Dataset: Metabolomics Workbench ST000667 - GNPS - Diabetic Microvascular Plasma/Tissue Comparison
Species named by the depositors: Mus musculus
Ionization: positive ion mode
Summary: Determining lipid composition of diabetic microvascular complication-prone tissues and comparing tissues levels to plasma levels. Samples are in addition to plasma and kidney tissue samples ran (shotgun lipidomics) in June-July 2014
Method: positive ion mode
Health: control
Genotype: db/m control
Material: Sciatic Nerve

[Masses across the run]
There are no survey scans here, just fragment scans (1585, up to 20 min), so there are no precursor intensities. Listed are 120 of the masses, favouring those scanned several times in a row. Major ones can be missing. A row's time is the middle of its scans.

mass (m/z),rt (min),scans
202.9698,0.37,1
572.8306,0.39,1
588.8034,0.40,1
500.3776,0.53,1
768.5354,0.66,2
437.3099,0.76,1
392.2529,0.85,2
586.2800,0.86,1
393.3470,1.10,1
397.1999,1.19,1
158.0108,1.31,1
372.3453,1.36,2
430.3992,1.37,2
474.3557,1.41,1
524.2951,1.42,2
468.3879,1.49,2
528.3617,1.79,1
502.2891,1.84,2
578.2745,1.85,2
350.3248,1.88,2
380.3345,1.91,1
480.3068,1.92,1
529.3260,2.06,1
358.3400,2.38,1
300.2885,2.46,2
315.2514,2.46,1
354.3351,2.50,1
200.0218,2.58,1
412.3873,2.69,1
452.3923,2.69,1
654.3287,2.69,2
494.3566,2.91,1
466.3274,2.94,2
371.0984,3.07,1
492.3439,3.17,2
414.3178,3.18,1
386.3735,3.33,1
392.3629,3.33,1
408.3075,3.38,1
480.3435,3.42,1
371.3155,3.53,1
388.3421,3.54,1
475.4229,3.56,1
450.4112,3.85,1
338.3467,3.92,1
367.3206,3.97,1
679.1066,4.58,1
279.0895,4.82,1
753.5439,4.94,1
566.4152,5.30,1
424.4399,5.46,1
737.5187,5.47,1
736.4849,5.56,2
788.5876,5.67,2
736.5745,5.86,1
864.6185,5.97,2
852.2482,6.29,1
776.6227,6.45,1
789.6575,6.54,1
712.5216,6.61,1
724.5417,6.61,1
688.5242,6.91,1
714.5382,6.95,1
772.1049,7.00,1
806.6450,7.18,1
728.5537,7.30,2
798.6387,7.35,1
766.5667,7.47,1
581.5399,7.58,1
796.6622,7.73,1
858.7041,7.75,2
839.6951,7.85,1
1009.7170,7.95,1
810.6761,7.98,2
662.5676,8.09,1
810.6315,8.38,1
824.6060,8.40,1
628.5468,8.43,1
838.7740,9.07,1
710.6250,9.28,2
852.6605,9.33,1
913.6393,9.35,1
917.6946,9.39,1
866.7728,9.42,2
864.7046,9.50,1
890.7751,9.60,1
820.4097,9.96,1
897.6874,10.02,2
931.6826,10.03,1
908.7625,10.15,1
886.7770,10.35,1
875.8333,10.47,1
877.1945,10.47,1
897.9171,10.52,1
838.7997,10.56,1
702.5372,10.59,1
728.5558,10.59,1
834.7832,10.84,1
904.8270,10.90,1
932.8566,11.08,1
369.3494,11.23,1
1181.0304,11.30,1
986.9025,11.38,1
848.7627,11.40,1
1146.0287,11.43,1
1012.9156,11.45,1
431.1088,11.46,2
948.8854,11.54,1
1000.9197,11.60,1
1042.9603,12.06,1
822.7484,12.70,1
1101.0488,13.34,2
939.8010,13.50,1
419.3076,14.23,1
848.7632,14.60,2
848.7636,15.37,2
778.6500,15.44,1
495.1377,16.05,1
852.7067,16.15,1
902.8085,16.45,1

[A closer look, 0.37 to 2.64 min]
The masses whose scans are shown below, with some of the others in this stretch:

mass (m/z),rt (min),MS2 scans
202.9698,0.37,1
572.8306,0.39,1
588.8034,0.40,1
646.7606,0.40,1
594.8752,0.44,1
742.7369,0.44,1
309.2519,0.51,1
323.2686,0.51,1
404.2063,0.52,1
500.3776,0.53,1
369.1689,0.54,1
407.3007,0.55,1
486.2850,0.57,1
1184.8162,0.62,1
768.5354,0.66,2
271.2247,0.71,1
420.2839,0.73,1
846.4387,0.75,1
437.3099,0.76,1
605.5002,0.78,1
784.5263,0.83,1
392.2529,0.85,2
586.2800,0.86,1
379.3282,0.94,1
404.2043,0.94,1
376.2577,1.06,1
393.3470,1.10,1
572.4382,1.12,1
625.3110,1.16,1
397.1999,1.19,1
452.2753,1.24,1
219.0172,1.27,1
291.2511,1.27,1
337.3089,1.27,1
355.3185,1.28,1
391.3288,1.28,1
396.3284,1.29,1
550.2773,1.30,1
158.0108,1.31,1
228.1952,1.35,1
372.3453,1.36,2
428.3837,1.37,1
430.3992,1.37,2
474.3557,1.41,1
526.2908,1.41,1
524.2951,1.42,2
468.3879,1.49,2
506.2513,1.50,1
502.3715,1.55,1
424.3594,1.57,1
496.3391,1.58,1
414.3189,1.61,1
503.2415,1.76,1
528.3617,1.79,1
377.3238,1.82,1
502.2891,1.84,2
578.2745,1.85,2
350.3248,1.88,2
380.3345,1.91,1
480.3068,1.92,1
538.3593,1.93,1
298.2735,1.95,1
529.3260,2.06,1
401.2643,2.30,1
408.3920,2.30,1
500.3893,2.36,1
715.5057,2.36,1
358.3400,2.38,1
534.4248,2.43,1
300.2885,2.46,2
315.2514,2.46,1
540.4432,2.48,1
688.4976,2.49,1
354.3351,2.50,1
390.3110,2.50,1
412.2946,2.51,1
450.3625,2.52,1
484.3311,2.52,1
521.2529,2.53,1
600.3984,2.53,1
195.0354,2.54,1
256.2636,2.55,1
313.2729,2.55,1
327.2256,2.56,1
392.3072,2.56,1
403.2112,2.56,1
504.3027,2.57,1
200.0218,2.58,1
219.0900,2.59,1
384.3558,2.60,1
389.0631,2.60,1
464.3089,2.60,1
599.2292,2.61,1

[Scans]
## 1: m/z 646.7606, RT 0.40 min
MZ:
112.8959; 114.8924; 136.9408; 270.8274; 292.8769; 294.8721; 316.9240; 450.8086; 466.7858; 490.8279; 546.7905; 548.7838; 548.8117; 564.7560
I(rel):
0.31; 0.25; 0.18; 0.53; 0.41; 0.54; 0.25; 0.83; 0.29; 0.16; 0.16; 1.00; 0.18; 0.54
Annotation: Likely inorganic or metal-containing ion. (p = 0.80)

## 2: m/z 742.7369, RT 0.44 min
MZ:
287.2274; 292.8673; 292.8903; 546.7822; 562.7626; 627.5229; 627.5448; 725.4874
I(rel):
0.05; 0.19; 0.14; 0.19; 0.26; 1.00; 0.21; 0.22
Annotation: Ion formula probably C50H96NO2+.

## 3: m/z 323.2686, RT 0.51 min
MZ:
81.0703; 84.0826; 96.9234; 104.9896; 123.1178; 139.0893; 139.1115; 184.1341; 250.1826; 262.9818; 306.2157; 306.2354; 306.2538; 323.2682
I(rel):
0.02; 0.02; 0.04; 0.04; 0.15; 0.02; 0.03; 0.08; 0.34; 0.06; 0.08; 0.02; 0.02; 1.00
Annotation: Ion formula probably C19H35N2O2+. A better scan would help confirm this.

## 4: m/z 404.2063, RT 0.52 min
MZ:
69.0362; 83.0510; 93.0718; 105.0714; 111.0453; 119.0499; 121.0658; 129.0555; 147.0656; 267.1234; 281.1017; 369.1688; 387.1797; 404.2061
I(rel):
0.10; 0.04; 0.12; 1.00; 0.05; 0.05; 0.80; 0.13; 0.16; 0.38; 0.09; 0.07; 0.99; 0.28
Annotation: Ion C22H30NO6+, likely [M+NH4]+ of C22H26O6; structure open. (p = 0.99).
Possible structures for C22H26O6 [M+NH4]+ (probability): Cc1ccc(C2OC3COC(c4ccc(C)cc4)OC3C(C(O)CO)O2)cc1: 0.47; Cc1cccc(C2OC3COC(c4cccc(C)c4)OC3C(C(O)CO)O2)c1: 0.06; Cc1ccccc1C1OC2COC(c3ccccc3C)OC2C(C(O)CO)O1: 0.05; Cc1ccc(C2OCC(C3OC(c4ccc(C)cc4)OC3C(O)CO)O2)cc1: 0.04; not listed: 0.38
Assigned peaks: 404.2061 C22H30NO6+ (precursor); 387.1797 C22H27O6+ (loss of NH3); 369.1688 C22H25O5+ (loss of H2O + NH3); 281.1017 C14H17O6+ (loss of C8H13N); 267.1234 C14H19O5+ (loss of C8H11NO); 147.0656 C6H11O4+; 129.0555 C6H9O3+; 121.0658 C8H9O+; 119.0499 C8H7O+; 111.0453 C6H7O2+

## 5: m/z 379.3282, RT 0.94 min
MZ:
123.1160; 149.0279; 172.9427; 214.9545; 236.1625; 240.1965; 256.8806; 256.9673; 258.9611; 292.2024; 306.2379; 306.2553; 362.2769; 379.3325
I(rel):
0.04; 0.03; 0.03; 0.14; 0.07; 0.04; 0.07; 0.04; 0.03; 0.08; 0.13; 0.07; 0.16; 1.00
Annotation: No confident match or formula.

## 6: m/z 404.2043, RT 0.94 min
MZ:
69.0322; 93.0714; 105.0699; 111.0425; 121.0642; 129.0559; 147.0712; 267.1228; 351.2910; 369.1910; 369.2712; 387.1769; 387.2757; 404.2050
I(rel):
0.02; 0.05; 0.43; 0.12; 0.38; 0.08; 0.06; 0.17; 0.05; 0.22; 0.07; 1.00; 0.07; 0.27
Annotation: Low-mass fragments fit 105.0699 C8H9+. Candidate ion formulas, none certain: C20H31NNaO6+ 0.16.

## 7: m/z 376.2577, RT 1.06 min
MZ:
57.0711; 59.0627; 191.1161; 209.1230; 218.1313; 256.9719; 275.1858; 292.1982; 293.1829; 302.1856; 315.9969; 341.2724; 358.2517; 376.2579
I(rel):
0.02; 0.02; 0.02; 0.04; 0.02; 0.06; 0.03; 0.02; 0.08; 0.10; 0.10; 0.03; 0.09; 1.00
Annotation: Tentatively CC(C)(C)C(=O)Nc1cc(NC(=O)C(C)(C)C)cc(NC(=O)C(C)(C)C)c1 (C21H33N3O3, [M+H]+).

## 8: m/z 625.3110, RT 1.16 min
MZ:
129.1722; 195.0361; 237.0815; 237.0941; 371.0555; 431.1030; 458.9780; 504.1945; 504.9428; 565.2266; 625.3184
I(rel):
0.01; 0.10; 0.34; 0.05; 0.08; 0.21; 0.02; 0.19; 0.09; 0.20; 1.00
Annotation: Composition C34H50KO8+; not identified further. This ion alone may not settle the call.

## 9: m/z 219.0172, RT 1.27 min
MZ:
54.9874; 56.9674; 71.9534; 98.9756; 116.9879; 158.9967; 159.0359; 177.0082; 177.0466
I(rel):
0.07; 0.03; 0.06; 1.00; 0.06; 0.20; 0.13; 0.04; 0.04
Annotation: Likely metal adduct ion. (p = 0.66)

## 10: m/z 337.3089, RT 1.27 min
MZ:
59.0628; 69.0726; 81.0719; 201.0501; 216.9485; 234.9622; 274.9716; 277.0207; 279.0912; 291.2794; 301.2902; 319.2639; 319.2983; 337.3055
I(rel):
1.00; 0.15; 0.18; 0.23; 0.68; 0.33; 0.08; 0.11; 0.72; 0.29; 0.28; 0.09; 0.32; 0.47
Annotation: Ion formula probably C22H41O2+. Some main peaks are unassigned, so the spectrum may be mixed.

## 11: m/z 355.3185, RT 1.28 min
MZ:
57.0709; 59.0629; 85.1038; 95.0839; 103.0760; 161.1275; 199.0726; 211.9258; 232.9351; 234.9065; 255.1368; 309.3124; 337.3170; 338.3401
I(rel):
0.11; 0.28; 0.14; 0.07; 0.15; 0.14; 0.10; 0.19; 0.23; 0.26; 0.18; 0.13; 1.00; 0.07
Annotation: Ion formula probably C22H43O3+.

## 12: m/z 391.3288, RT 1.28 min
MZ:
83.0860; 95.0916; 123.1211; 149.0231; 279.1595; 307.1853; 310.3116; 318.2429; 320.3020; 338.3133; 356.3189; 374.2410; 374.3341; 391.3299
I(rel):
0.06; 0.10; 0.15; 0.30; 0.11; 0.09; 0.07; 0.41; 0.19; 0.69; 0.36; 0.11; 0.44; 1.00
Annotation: Low-mass fragments fit 83.0860 C6H11+.

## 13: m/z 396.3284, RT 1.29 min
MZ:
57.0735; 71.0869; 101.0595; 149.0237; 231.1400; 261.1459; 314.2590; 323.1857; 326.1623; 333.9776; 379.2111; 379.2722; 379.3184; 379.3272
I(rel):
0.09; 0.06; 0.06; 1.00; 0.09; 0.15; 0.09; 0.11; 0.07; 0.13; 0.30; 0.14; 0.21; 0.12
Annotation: Composition C20H46NO6+; not identified further. A better scan would help confirm this.

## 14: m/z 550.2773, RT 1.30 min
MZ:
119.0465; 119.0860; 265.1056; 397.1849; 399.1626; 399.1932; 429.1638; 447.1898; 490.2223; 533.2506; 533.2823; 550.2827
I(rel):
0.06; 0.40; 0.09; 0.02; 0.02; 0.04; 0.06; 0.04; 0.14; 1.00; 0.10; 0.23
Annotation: Ion formula probably C32H40NO7+. (p = 0.58).
Assigned peaks: 550.2827 C32H40NO7+ (precursor); 533.2506 C32H37O7+ (loss of NH3); 490.2223 C29H32NO6+ (loss of C3H8O); 399.1932 C27H27O3+ (loss of C5H13NO4); 265.1056 C14H17O5+; 119.0860 C9H11+

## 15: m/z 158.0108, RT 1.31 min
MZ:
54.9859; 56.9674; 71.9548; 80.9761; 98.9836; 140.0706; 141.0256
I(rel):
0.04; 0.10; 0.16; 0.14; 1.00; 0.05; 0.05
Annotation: Likely inorganic or metal-containing ion. (p = 0.80)

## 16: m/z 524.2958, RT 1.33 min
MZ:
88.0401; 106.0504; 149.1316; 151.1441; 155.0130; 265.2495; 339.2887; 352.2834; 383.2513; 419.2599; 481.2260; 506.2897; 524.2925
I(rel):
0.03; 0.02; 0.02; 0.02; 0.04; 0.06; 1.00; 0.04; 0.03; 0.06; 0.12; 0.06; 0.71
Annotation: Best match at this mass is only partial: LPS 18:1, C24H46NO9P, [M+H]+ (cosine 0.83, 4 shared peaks). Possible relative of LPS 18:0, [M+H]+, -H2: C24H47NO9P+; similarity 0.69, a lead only.

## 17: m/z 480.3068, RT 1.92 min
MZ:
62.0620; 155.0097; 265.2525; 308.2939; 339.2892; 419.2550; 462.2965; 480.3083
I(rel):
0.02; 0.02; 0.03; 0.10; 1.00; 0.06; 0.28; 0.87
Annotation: Lipid: LPE 18:1 (C23H46NO7P, [M+H]+).
Assigned peaks: 480.3083 C23H47NO7P+ (precursor); 462.2965 C23H45NO6P+ (loss of H2O); 419.2550 C21H40O6P+ (loss of C2H7NO); 339.2892 C21H39O3+ (loss of C2H8NO4P); 308.2939 C20H38NO+ (loss of C3H9O6P)

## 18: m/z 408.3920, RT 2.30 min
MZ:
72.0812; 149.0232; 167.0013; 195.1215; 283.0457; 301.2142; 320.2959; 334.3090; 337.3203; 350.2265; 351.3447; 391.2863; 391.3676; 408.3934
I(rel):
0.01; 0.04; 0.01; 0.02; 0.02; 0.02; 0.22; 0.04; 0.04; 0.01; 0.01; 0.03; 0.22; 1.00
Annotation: Probably FA 18:2 amide of spermidine, C25H49N3O, as [M+H]+. (p = 0.84).
Assigned peaks: 408.3934 C25H50N3O+ (precursor); 391.3676 C25H47N2O+ (loss of NH3); 337.3203 C21H41N2O+ (loss of C4H9N); 334.3090 C22H40NO+ (loss of C3H10N2); 320.2959 C21H38NO+ (loss of C4H12N2); 72.0812 C4H10N+

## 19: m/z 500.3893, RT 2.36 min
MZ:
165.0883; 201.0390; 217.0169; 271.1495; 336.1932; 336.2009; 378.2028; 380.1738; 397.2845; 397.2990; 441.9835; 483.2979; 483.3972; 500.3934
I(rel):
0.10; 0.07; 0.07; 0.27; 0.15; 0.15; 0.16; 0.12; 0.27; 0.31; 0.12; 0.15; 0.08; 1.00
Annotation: Unassigned.

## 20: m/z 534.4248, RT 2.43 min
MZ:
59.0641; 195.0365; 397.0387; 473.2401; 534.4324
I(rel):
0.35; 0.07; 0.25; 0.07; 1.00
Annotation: Ion formula probably C29H61NO5P+.

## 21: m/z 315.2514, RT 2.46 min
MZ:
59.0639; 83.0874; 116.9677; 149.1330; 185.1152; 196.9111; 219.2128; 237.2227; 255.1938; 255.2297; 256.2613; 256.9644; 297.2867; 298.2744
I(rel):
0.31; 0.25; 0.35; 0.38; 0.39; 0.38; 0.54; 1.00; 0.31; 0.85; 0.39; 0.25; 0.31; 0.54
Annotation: Ion C18H35O4+, likely [M+H]+ of C18H34O4; structure open.

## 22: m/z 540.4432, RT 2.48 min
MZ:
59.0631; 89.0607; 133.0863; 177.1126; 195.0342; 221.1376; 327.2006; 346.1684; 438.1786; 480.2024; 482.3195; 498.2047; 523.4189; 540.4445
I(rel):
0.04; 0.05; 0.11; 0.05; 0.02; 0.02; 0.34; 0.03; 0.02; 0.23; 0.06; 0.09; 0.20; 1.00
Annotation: Precursor loses NH3 to 523.4189. Low-mass fragments fit 89.0607 C4H9O2+.

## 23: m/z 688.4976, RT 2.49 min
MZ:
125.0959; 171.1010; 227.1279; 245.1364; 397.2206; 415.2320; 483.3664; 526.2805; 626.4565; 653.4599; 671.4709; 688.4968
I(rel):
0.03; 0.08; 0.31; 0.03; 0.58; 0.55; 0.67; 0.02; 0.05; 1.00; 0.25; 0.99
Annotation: Ion formula probably C37H70NO10+.
Assigned peaks: 688.4968 C37H70NO10+ (precursor); 671.4709 C37H67O10+ (loss of NH3); 653.4599 C37H65O9+ (loss of H2O + NH3); 483.3664 C28H51O6+; 415.2320 C21H35O8+; 227.1279 C12H19O4+; 171.1010 C9H15O3+

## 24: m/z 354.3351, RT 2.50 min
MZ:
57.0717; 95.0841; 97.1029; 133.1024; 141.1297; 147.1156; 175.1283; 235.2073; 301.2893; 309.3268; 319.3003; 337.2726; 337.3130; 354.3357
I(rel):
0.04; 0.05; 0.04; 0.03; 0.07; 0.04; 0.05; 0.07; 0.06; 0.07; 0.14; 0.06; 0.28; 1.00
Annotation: Composition C22H44NO2+; not identified further.

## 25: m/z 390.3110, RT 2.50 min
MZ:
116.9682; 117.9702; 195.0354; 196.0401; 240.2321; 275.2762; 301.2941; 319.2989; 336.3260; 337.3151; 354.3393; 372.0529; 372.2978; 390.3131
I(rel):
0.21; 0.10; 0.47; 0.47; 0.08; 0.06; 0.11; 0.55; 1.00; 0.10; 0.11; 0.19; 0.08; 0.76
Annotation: Precursor loses HCl to 354.3393.

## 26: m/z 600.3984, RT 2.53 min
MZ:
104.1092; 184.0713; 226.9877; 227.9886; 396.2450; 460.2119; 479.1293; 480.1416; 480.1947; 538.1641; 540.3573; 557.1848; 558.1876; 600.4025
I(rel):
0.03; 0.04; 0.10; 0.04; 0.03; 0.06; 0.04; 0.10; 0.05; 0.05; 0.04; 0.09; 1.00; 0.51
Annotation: Ion formula probably C32H59NO7P+. Some main peaks are unassigned, so the spectrum may be mixed.

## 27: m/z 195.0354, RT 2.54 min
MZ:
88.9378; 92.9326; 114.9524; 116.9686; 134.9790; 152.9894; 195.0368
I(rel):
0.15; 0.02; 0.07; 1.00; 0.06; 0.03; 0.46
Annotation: Likely inorganic or metal-containing ion. (p = 0.80)

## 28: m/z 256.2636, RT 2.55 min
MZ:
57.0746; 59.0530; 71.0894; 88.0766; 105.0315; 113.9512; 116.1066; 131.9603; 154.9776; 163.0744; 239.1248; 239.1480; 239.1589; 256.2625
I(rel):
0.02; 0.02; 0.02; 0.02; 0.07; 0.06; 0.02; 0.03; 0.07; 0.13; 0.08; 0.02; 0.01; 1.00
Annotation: Ion formula probably C16H34NO+. This spectrum alone may not be enough to confirm it.

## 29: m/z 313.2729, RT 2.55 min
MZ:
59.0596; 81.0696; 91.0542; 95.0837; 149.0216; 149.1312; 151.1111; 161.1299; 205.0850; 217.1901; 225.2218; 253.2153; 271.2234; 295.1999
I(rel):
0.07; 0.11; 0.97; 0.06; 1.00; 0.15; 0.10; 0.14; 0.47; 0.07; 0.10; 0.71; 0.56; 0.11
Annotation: Ion formula probably C19H37O3+. Possibly formed in the source.

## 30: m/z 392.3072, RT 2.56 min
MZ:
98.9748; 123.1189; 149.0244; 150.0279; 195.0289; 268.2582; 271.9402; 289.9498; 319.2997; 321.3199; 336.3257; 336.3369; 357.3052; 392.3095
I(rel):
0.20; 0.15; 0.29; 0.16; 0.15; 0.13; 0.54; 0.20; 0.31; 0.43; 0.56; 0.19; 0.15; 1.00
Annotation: No confident match or formula.

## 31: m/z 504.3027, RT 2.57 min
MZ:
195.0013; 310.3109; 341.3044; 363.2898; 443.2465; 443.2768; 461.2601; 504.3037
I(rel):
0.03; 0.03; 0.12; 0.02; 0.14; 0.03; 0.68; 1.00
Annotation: Composition C23H48NNaO7P+; not identified further. A better scan would help confirm this.

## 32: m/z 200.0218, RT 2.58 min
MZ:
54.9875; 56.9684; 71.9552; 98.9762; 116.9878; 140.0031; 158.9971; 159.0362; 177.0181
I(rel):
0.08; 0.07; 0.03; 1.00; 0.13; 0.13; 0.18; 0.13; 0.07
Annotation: Probably not a sample metabolite as such: calcium adduct ion, CaC6H10NO4+. (p = 0.80)

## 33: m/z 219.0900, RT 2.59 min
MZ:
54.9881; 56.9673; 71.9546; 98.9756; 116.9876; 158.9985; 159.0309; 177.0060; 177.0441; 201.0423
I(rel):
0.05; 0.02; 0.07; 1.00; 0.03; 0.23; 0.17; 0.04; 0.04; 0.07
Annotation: Likely metal adduct ion. (p = 0.71)

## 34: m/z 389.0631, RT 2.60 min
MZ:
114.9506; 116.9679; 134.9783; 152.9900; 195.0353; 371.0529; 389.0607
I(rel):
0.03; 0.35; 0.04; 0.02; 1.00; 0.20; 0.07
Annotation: The ion at 195.0353 would be the monomer if this is a proton-bound dimer.

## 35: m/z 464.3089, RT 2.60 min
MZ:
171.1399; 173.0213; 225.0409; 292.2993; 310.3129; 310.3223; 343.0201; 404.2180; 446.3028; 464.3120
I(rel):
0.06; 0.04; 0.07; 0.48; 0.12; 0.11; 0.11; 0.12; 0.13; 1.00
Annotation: Probably LPE O-18:2, C23H46NO6P, as [M+H]+. (p = 0.89).
Assigned peaks: 464.3120 C23H47NO6P+ (precursor); 446.3028 C23H45NO5P+ (loss of H2O); 310.3129 C20H40NO+ (loss of C3H7O5P); 292.2993 C20H38N+ (loss of C3H9O6P); 173.0213 C3H10O6P+

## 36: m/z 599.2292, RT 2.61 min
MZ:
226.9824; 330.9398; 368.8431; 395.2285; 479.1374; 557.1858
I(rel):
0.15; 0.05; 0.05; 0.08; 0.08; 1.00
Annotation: Precursor loses C3H6 to 557.1858. Candidate ion formulas, none certain: C28H39O14+ 0.38; C23H39N2O16+ 0.08.

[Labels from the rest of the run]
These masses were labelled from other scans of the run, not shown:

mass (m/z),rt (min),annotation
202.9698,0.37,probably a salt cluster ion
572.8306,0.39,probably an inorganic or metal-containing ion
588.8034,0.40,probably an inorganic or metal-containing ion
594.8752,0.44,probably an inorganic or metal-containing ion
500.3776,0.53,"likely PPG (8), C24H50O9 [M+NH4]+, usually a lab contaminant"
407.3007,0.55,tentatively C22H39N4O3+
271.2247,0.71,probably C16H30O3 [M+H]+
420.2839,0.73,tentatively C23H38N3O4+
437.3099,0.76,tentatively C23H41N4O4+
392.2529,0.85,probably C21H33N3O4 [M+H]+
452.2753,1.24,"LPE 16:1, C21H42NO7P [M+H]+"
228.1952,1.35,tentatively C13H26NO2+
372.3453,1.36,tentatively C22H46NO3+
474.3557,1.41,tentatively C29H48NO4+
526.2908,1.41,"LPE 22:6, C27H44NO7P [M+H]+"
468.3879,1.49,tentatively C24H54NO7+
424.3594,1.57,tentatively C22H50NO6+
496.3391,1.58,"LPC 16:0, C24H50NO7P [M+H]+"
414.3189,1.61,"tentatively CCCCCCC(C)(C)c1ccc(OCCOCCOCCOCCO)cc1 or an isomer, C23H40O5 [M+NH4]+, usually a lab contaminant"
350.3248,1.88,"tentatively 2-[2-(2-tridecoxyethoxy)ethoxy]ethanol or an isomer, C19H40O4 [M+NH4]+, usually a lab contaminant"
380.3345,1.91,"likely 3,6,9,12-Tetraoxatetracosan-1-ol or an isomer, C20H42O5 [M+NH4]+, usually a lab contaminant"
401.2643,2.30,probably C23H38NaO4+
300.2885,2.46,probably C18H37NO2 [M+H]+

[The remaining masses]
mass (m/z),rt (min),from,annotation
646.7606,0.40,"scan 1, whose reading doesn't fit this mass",no label
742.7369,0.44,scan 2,tentatively C50H96NO2+
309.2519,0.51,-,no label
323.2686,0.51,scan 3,tentatively C19H35N2O2+
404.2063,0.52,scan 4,probably C22H26O6 [M+NH4]+
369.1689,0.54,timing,probably [M+H-H2O]+ of the molecule that gives 404.2063 (C22H26O6)
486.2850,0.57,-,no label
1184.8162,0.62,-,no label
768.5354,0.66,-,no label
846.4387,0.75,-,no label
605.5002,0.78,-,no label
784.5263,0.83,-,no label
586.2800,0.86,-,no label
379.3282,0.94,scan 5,no label
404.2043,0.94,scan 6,no label
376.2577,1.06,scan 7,"tentatively CC(C)(C)C(=O)Nc1cc(NC(=O)C(C)(C)C)cc(NC(=O)C(C)(C)C)c1, C21H33N3O3 [M+H]+, usually a lab contaminant"
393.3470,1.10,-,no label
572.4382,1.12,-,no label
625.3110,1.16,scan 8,probably C34H50KO8+
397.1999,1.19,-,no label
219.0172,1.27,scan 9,probably a metal adduct ion
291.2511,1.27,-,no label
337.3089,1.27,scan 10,tentatively C22H41O2+ (the spectrum may be mixed)
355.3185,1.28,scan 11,tentatively C22H43O3+
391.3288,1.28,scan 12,no label
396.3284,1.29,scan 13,probably C20H46NO6+
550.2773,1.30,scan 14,tentatively C32H40NO7+
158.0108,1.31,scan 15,probably an inorganic or metal-containing ion
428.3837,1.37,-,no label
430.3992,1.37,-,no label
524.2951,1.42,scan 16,no label
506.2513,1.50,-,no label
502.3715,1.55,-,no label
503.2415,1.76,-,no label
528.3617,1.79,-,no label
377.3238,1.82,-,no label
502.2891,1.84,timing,probably [M+Na]+ of the molecule that gives 480.3068 (LPE 18:1)
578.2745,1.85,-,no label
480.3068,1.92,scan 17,"LPE 18:1, C23H46NO7P [M+H]+"
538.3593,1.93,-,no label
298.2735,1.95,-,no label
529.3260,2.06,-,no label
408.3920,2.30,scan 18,"likely FA 18:2 amide of spermidine, C25H49N3O [M+H]+"
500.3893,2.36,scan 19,no label
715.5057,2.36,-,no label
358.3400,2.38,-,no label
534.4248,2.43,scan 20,tentatively C29H61NO5P+
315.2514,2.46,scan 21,probably C18H34O4 [M+H]+
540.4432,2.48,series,"probably an ethoxylated polymer, in a series 44.026 Da apart in neutral mass"
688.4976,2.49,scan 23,tentatively C37H70NO10+
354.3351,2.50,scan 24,probably C22H44NO2+
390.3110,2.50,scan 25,no label
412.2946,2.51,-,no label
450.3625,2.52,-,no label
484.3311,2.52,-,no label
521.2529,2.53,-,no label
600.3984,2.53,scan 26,tentatively C32H59NO7P+ (the spectrum may be mixed)
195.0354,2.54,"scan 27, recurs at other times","probably an inorganic or metal-containing ion (perhaps background, or a peak's tail)"
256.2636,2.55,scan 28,tentatively C16H34NO+
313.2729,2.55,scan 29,tentatively C19H37O3+
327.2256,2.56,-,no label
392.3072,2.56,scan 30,no label
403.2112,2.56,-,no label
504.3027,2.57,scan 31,probably C23H48NNaO7P+
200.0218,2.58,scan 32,probably a calcium adduct ion
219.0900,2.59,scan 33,probably a metal adduct ion
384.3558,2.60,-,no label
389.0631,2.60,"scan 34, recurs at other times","no label (perhaps background, or a peak's tail)"
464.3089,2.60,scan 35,"likely LPE O-18:2, C23H46NO6P [M+H]+"
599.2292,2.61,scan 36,no label

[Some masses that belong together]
- At 0.52 min, 2 masses probably come from one molecule, C22H26O6: 404.2063 [M+NH4]+ and 369.1689 [M+H-H2O]+.
- At 1.92 min, 2 masses probably come from one molecule, LPE 18:1 (C23H46NO7P): 480.3068 [M+H]+ and 502.2891 [M+Na]+.